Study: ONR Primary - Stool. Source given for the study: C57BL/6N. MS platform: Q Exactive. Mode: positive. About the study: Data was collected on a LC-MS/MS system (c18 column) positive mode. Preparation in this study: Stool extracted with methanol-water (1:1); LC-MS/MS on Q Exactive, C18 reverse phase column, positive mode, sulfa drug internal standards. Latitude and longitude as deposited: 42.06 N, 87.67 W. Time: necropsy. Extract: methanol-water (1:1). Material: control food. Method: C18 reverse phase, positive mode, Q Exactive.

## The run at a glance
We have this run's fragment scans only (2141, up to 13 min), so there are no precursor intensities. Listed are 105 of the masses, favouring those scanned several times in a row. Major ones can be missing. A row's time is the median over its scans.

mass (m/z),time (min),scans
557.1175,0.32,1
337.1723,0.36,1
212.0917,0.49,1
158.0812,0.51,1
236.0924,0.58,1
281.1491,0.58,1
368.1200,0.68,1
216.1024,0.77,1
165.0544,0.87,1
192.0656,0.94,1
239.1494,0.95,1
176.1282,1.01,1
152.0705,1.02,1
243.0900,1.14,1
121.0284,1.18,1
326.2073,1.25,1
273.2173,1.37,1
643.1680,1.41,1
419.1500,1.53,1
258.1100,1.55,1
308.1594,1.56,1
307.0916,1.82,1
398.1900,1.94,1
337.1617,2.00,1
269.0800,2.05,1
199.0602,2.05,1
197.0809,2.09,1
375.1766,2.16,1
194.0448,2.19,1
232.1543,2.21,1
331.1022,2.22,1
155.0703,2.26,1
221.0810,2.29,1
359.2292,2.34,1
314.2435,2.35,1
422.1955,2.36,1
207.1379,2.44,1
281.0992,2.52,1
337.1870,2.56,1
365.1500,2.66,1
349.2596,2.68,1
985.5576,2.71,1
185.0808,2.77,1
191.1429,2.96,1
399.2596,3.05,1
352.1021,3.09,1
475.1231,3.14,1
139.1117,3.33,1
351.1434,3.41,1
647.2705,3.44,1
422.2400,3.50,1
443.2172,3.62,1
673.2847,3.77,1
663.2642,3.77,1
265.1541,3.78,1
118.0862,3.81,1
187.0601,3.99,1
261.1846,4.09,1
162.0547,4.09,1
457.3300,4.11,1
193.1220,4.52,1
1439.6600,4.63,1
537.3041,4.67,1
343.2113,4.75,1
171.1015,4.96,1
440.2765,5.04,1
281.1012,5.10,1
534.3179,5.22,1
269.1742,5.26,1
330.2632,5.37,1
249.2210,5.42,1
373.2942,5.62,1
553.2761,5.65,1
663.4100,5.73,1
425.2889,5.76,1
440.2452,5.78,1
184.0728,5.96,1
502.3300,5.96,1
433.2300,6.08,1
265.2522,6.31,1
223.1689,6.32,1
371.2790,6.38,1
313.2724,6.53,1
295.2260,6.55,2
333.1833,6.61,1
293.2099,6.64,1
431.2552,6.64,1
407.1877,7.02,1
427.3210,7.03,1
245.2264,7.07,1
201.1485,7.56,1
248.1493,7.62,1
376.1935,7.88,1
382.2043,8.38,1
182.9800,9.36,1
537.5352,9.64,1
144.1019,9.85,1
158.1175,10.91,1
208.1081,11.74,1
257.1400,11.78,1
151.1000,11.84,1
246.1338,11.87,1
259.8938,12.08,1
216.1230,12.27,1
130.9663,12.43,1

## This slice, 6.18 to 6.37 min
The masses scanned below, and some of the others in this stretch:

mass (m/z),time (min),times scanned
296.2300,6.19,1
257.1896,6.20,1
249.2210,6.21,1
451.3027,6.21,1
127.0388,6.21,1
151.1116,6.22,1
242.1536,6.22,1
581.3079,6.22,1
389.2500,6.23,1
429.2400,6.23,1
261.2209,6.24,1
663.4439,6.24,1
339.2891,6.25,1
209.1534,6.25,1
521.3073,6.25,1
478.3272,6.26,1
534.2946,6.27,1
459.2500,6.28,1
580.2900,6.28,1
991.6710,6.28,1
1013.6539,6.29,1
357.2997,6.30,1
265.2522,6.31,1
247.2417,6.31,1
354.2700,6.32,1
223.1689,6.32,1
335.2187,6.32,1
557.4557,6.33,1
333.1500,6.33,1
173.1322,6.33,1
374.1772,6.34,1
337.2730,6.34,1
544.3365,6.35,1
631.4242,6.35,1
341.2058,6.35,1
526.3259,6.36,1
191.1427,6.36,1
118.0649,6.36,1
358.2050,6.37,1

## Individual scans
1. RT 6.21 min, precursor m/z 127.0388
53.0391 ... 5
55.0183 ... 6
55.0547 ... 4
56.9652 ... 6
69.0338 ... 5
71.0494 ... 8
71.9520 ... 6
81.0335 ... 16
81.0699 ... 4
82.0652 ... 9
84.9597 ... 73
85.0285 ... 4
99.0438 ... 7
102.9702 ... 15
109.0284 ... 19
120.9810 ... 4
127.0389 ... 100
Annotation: Best ion formula, uncertain: C6H7O3+.

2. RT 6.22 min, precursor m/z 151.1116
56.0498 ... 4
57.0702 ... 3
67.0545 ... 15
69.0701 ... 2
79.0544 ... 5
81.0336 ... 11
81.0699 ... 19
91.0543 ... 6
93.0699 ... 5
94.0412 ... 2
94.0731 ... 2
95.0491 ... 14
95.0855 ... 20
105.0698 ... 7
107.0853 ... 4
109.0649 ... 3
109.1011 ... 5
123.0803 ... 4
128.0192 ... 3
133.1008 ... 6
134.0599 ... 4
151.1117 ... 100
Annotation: Composition C10H15O+; not identified further.
Peaks: 57.0702: C4H9+ loss of C6H6O | 67.0545: C5H7+ loss of C5H8O | 69.0701: C5H9+ loss of C5H6O | 79.0544: C6H7+ loss of C4H8O | 81.0336: C5H5O+ loss of C5H10 | 81.0699: C6H9+ loss of C4H6O | 91.0543: C7H7+ loss of C3H8O | 93.0699: C7H9+ loss of C3H6O | 94.0412: C6H6O+• | 95.0491: C6H7O+ loss of C4H8 | 95.0855: C7H11+ loss of C3H4O | 105.0698: C8H9+ loss of C2H6O | 107.0853: C8H11+ loss of C2H4O | 109.0649: C7H9O+ loss of C3H6 | 109.1011: C8H13+ loss of C2H2O | 123.0803: C8H11O+ loss of C2H4 | 133.1008: C10H13+ loss of H2O | 151.1117: C10H15O+ precursor

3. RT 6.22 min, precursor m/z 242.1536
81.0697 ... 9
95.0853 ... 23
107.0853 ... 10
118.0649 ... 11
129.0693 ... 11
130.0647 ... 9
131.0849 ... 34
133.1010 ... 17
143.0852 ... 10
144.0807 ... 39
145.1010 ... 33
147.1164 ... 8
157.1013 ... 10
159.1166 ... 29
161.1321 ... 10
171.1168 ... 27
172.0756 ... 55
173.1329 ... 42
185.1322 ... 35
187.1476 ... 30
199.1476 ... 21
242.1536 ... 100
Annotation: Composition C16H20NO+; not identified further.
Peaks: 81.0697: C6H9+ | 95.0853: C7H11+ | 107.0853: C8H11+ | 118.0649: C8H8N+ | 129.0693: C10H9+ | 130.0647: C9H8N+ | 131.0849: C10H11+ | 133.1010: C10H13+ | 143.0852: C11H11+ loss of C5H9NO | 144.0807: C10H10N+ loss of C6H10O | 145.1010: C11H13+ loss of C5H7NO | 147.1164: C11H15+ loss of C5H5NO | 157.1013: C12H13+ loss of C4H7NO | 159.1166: C12H15+ loss of C4H5NO | 161.1321: C12H17+ loss of C4H3NO | 171.1168: C13H15+ loss of C3H5NO | 172.0756: C11H10NO+ loss of C5H10 | 173.1329: C13H17+ loss of C3H3NO | 185.1322: C14H17+ loss of C2H3NO | 187.1476: C14H19+ loss of C2HNO | 199.1476: C15H19+ loss of HNCO | 242.1536: C16H20NO+ precursor

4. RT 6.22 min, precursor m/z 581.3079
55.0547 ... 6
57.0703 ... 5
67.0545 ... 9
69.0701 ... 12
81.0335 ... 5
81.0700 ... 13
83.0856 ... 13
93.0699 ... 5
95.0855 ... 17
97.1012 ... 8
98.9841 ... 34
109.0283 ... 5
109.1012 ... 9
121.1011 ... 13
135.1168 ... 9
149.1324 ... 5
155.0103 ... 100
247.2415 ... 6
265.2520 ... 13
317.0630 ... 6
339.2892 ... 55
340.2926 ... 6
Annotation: Tentatively the lipid LPI 18:1 (C27H51O12P, [M+H-H2O]+).
Peaks: 55.0547: C4H7+ | 57.0703: C4H9+ | 67.0545: C5H7+ | 69.0701: C5H9+ | 81.0335: C5H5O+ | 81.0700: C6H9+ | 83.0856: C6H11+ | 93.0699: C7H9+ | 95.0855: C7H11+ | 97.1012: C7H13+ | 98.9841: H4O4P+ | 109.0283: C6H5O2+ | 109.1012: C8H13+ | 121.1011: C9H13+ | 135.1168: C10H15+ | 149.1324: C11H17+ | 155.0103: C3H8O5P+ | 247.2415: C18H31+ | 265.2520: C18H33O+ | 317.0630: C9H18O10P+ | 339.2892: C21H39O3+

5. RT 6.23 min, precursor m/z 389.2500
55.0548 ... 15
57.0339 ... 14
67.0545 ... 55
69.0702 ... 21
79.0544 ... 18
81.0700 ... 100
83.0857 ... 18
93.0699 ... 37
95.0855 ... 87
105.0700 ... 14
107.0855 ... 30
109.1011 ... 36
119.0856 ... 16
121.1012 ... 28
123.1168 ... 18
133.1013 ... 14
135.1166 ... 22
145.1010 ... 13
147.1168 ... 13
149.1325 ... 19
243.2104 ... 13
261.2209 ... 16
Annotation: Small ions: 149.1325 C11H17+, 147.1168 C11H15+, 145.1010 C11H13+, 135.1166 C10H15+, 133.1013 C10H13+, 123.1168 C9H15+, 121.1012 C9H13+, 119.0856 C9H11+, 109.1011 C8H13+, 107.0855 C8H11+, 105.0700 C8H9+, 95.0855 C7H11+, 93.0699 C7H9+, 83.0857 C6H11+, 81.0700 C6H9+, 79.0544 C6H7+, 69.0702 C5H9+, 67.0545 C5H7+, 57.0339 C3H5O+, 55.0548 C4H7+. Ranked ion formulas (unconfirmed): C18H38NaO7+ 0.13; C24H37O2S+ 0.13. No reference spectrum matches.

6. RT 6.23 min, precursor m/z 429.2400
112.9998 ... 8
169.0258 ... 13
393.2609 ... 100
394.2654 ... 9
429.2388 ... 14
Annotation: Best ion formula, uncertain: C24H38KO4+. This ion alone may not settle the call. Some main peaks are unassigned, so the spectrum may be mixed.

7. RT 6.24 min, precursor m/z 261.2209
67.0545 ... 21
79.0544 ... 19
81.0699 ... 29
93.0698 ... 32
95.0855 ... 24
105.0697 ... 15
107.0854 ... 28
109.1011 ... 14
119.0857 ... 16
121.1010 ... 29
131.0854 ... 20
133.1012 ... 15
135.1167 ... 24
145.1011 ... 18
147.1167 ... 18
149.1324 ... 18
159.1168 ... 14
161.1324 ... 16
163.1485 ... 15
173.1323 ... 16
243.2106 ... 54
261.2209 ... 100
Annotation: Composition C18H29O+; not identified further.
Peaks: 67.0545: C5H7+ | 79.0544: C6H7+ | 81.0699: C6H9+ | 93.0698: C7H9+ | 95.0855: C7H11+ | 105.0697: C8H9+ | 107.0854: C8H11+ | 109.1011: C8H13+ | 119.0857: C9H11+ | 121.1010: C9H13+ | 131.0854: C10H11+ | 133.1012: C10H13+ | 135.1167: C10H15+ | 145.1011: C11H13+ | 147.1167: C11H15+ | 149.1324: C11H17+ | 159.1168: C12H15+ | 161.1324: C12H17+ | 163.1485: C12H19+ loss of C6H10O | 173.1323: C13H17+ loss of C5H12O | 243.2106: C18H27+ loss of H2O | 261.2209: C18H29O+ precursor

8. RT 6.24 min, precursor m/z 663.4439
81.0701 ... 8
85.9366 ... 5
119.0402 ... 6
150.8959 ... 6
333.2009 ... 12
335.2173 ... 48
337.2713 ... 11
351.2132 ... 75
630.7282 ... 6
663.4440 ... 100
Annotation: Small ions: 81.0701 C6H9+. No confident formula. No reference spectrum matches.

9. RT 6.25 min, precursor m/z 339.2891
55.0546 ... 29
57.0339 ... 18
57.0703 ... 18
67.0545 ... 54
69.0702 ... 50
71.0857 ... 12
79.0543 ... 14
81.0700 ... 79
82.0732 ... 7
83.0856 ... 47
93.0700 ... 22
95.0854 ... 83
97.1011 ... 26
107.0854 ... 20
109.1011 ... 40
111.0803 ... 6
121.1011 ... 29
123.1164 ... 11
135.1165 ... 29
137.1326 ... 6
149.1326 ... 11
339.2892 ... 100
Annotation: Composition C21H39O3+; not identified further.
Peaks: 55.0546: C4H7+ | 57.0339: C3H5O+ | 57.0703: C4H9+ | 67.0545: C5H7+ | 69.0702: C5H9+ | 71.0857: C5H11+ | 79.0543: C6H7+ | 81.0700: C6H9+ | 83.0856: C6H11+ | 93.0700: C7H9+ | 95.0854: C7H11+ | 97.1011: C7H13+ | 107.0854: C8H11+ | 109.1011: C8H13+ | 111.0803: C7H11O+ | 121.1011: C9H13+ | 123.1164: C9H15+ | 135.1165: C10H15+ | 137.1326: C10H17+ | 149.1326: C11H17+ | 339.2892: C21H39O3+ precursor

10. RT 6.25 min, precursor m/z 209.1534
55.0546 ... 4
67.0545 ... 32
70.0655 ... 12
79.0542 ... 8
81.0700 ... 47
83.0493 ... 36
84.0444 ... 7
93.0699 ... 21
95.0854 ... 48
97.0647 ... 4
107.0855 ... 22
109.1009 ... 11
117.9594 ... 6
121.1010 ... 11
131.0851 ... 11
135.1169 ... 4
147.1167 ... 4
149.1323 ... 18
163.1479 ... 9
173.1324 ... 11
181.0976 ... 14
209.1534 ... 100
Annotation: Formula only (level 4): ion C13H21O2+; adduct uncertain.
Peaks: 55.0546: C4H7+ | 67.0545: C5H7+ | 79.0542: C6H7+ | 81.0700: C6H9+ | 83.0493: C5H7O+ | 93.0699: C7H9+ | 95.0854: C7H11+ | 97.0647: C6H9O+ | 107.0855: C8H11+ | 109.1009: C8H13+ | 121.1010: C9H13+ loss of C4H8O2 | 131.0851: C10H11+ | 135.1169: C10H15+ loss of C3H6O2 | 147.1167: C11H15+ loss of C2H6O2 | 149.1323: C11H17+ loss of C2H4O2 | 163.1479: C12H19+ loss of CH2O2 | 173.1324: C13H17+ loss of 2 H2O | 209.1534: C13H21O2+ precursor

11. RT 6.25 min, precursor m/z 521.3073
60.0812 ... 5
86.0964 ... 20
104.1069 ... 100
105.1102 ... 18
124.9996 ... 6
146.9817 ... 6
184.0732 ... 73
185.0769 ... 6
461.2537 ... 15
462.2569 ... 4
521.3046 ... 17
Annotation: Small ions: 104.1069 C5H14NO+, 86.0964 C5H12N+. Commonly read as 104.1069 (choline), though other structures fit. No confident formula. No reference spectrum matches.

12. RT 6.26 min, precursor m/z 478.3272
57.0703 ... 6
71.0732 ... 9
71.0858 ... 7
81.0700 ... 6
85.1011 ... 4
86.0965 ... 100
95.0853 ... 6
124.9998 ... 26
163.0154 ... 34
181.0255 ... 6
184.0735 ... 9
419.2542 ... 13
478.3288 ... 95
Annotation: Likely the lipid LPC 16:0 (C24H50NO7P, [M+H-H2O]+).
Peaks: 57.0703: C4H9+ | 71.0858: C5H11+ | 81.0700: C6H9+ | 85.1011: C6H13+ | 86.0965: C5H12N+ | 95.0853: C7H11+ | 124.9998: C2H6O4P+ | 163.0154: C5H8O4P+ | 181.0255: C5H10O5P+ | 184.0735: C5H15NO4P+ | 419.2542: C21H40O6P+ loss of C3H9N | 478.3288: C24H49NO6P+ precursor

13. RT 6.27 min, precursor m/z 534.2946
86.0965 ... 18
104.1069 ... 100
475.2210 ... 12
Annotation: Likely the lipid LPC 16:0 (C24H50NO7P, [M+K]+).
Peaks: 86.0965: C5H12N+ | 104.1069: C5H14NO+ | 475.2210: C21H41KO7P+ loss of C3H9N

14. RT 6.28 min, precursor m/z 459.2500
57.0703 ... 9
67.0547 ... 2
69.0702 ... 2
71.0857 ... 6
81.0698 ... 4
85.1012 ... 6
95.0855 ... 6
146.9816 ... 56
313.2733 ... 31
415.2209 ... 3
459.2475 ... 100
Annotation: Best ion formula, uncertain: C21H41NaO7P+. Class: Glycerophospholipids.
Possible structures for C21H41O7P [M+Na]+ (probability): CCCCCCCCCCCCCCCC(=O)OCC(O)COP1(=O)OCCO1 (in silico): 0.12 | something else: 0.88
Peaks: 57.0703: C4H9+ | 67.0547: C5H7+ | 69.0702: C5H9+ | 71.0857: C5H11+ | 81.0698: C6H9+ | 85.1012: C6H13+ | 95.0855: C7H11+ | 146.9816: C2H5NaO4P+ | 313.2733: C19H37O3+ | 415.2209: C19H37NaO6P+ loss of C2H4O | 459.2475: C21H41NaO7P+ precursor

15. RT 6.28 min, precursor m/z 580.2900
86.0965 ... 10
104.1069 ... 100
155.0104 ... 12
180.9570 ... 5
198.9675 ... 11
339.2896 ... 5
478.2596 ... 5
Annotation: Small ions: 104.1069 C5H14NO+, 86.0965 C5H12N+. Commonly read as 104.1069 (choline), though other structures fit. Ranked ion formulas (unconfirmed): C28H47NNaO8S+ 0.21. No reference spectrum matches.

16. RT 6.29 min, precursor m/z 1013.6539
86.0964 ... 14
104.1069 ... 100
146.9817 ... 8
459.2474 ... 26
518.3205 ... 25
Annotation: Elutes with scan 12, and the two masses fit one molecule, C24H50NO7P, as [M+H-H2O]+ there and [2M+Na]+ here. So this ion is probably C48H100N2NaO14P2+.
Peaks: 86.0964: C5H12N+ | 104.1069: C5H14NO+ | 146.9817: C2H5NaO4P+ | 518.3205: C24H50NNaO7P+

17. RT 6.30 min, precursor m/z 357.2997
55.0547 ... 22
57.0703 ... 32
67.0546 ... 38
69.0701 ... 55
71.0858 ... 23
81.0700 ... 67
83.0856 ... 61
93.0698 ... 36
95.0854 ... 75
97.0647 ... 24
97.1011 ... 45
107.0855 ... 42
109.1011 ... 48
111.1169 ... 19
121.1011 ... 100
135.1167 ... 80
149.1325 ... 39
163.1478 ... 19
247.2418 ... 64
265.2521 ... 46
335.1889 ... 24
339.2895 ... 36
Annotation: Composition C21H41O4+; not identified further.
Peaks: 55.0547: C4H7+ | 57.0703: C4H9+ | 67.0546: C5H7+ | 69.0701: C5H9+ | 71.0858: C5H11+ | 81.0700: C6H9+ | 83.0856: C6H11+ | 93.0698: C7H9+ | 95.0854: C7H11+ | 97.0647: C6H9O+ | 97.1011: C7H13+ | 107.0855: C8H11+ | 109.1011: C8H13+ | 111.1169: C8H15+ | 121.1011: C9H13+ | 135.1167: C10H15+ | 149.1325: C11H17+ | 163.1478: C12H19+ | 247.2418: C18H31+ | 265.2521: C18H33O+ loss of C3H8O3 | 339.2895: C21H39O3+ loss of H2O

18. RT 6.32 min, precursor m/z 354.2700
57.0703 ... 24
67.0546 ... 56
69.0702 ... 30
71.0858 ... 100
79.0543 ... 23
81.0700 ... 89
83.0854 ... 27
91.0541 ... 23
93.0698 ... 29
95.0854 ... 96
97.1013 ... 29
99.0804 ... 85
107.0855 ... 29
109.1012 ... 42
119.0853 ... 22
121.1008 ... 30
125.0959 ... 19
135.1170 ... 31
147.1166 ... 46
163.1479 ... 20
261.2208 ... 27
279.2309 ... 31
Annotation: Best ion formula, uncertain: C21H37O4+. The selected precursor is its M+1 isotope peak.

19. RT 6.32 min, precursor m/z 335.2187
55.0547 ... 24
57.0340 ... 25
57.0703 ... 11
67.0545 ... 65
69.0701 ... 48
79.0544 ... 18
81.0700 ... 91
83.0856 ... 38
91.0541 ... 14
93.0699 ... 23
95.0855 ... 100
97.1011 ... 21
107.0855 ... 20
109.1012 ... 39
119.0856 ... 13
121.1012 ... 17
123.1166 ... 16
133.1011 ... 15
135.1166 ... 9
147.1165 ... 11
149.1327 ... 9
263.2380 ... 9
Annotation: Likely formula C18H32O4 ([M+Na]+, ion C18H32NaO4+).
Peaks: 55.0547: C4H7+ | 57.0340: C3H5O+ | 57.0703: C4H9+ | 67.0545: C5H7+ | 69.0701: C5H9+ | 79.0544: C6H7+ | 81.0700: C6H9+ | 83.0856: C6H11+ | 91.0541: C7H7+ | 93.0699: C7H9+ | 95.0855: C7H11+ | 97.1011: C7H13+ | 107.0855: C8H11+ | 109.1012: C8H13+ | 119.0856: C9H11+ | 121.1012: C9H13+ | 123.1166: C9H15+ | 133.1011: C10H13+ | 135.1166: C10H15+ | 147.1165: C11H15+ | 149.1327: C11H17+

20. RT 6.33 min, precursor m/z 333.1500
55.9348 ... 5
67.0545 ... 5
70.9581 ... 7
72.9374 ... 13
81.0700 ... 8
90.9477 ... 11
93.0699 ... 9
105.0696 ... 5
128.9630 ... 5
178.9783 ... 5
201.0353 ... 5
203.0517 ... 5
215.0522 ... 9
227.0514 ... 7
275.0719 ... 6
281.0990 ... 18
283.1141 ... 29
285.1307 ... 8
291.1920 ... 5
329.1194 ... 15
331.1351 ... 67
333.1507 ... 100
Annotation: Small ions: 105.0696 C8H9+, 93.0699 C7H9+, 81.0700 C6H9+, 67.0545 C5H7+. No confident formula. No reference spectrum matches.

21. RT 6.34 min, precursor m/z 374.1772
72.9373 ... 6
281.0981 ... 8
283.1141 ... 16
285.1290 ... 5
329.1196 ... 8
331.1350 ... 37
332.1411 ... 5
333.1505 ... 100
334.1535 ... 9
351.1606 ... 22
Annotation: Reads as iron adduct ion (FeC17H35N2OCl+).

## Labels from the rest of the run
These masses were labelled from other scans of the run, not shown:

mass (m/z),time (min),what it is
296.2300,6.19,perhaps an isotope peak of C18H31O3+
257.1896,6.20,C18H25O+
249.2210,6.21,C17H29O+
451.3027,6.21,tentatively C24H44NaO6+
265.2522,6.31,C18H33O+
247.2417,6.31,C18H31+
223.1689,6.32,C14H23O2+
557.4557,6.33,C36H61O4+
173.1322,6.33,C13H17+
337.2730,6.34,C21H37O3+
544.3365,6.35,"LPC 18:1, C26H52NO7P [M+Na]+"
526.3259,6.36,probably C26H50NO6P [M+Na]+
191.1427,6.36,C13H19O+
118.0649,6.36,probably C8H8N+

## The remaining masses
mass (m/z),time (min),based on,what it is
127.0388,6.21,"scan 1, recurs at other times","tentatively C6H7O3+ (perhaps background, or a peak's tail)"
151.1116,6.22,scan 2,C10H15O+
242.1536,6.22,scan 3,C16H20NO+
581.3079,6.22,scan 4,"tentatively LPI 18:1, C27H51O12P [M+H-H2O]+"
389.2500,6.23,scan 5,not assigned
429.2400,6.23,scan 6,tentatively C24H38KO4+ (the spectrum may be mixed)
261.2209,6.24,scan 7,C18H29O+
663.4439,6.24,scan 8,not assigned
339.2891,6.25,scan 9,C21H39O3+
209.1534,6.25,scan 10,C13H21O2+
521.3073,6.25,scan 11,not assigned
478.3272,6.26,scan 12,"likely LPC 16:0, C24H50NO7P [M+H-H2O]+"
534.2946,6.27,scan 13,"likely LPC 16:0, C24H50NO7P [M+K]+"
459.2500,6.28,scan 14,tentatively C21H41NaO7P+
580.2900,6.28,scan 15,not assigned
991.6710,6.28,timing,probably [2M+H]+ of the molecule that gives 534.2946 (likely LPC 16:0)
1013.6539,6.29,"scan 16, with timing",probably [2M+Na]+ of the molecule that gives 534.2946 (likely LPC 16:0)
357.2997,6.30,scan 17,C21H41O4+
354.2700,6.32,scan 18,perhaps an isotope peak of C21H37O4+
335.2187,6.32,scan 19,probably C18H32O4 [M+Na]+
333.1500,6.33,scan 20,not assigned
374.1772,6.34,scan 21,probably an iron adduct ion
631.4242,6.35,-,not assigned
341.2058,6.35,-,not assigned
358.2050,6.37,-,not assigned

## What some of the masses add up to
- At 6.27 min, 3 masses probably come from one molecule, likely LPC 16:0 (C24H50NO7P): 534.2946 [M+K]+, 991.6710 [2M+H]+ and 1013.6539 [2M+Na]+.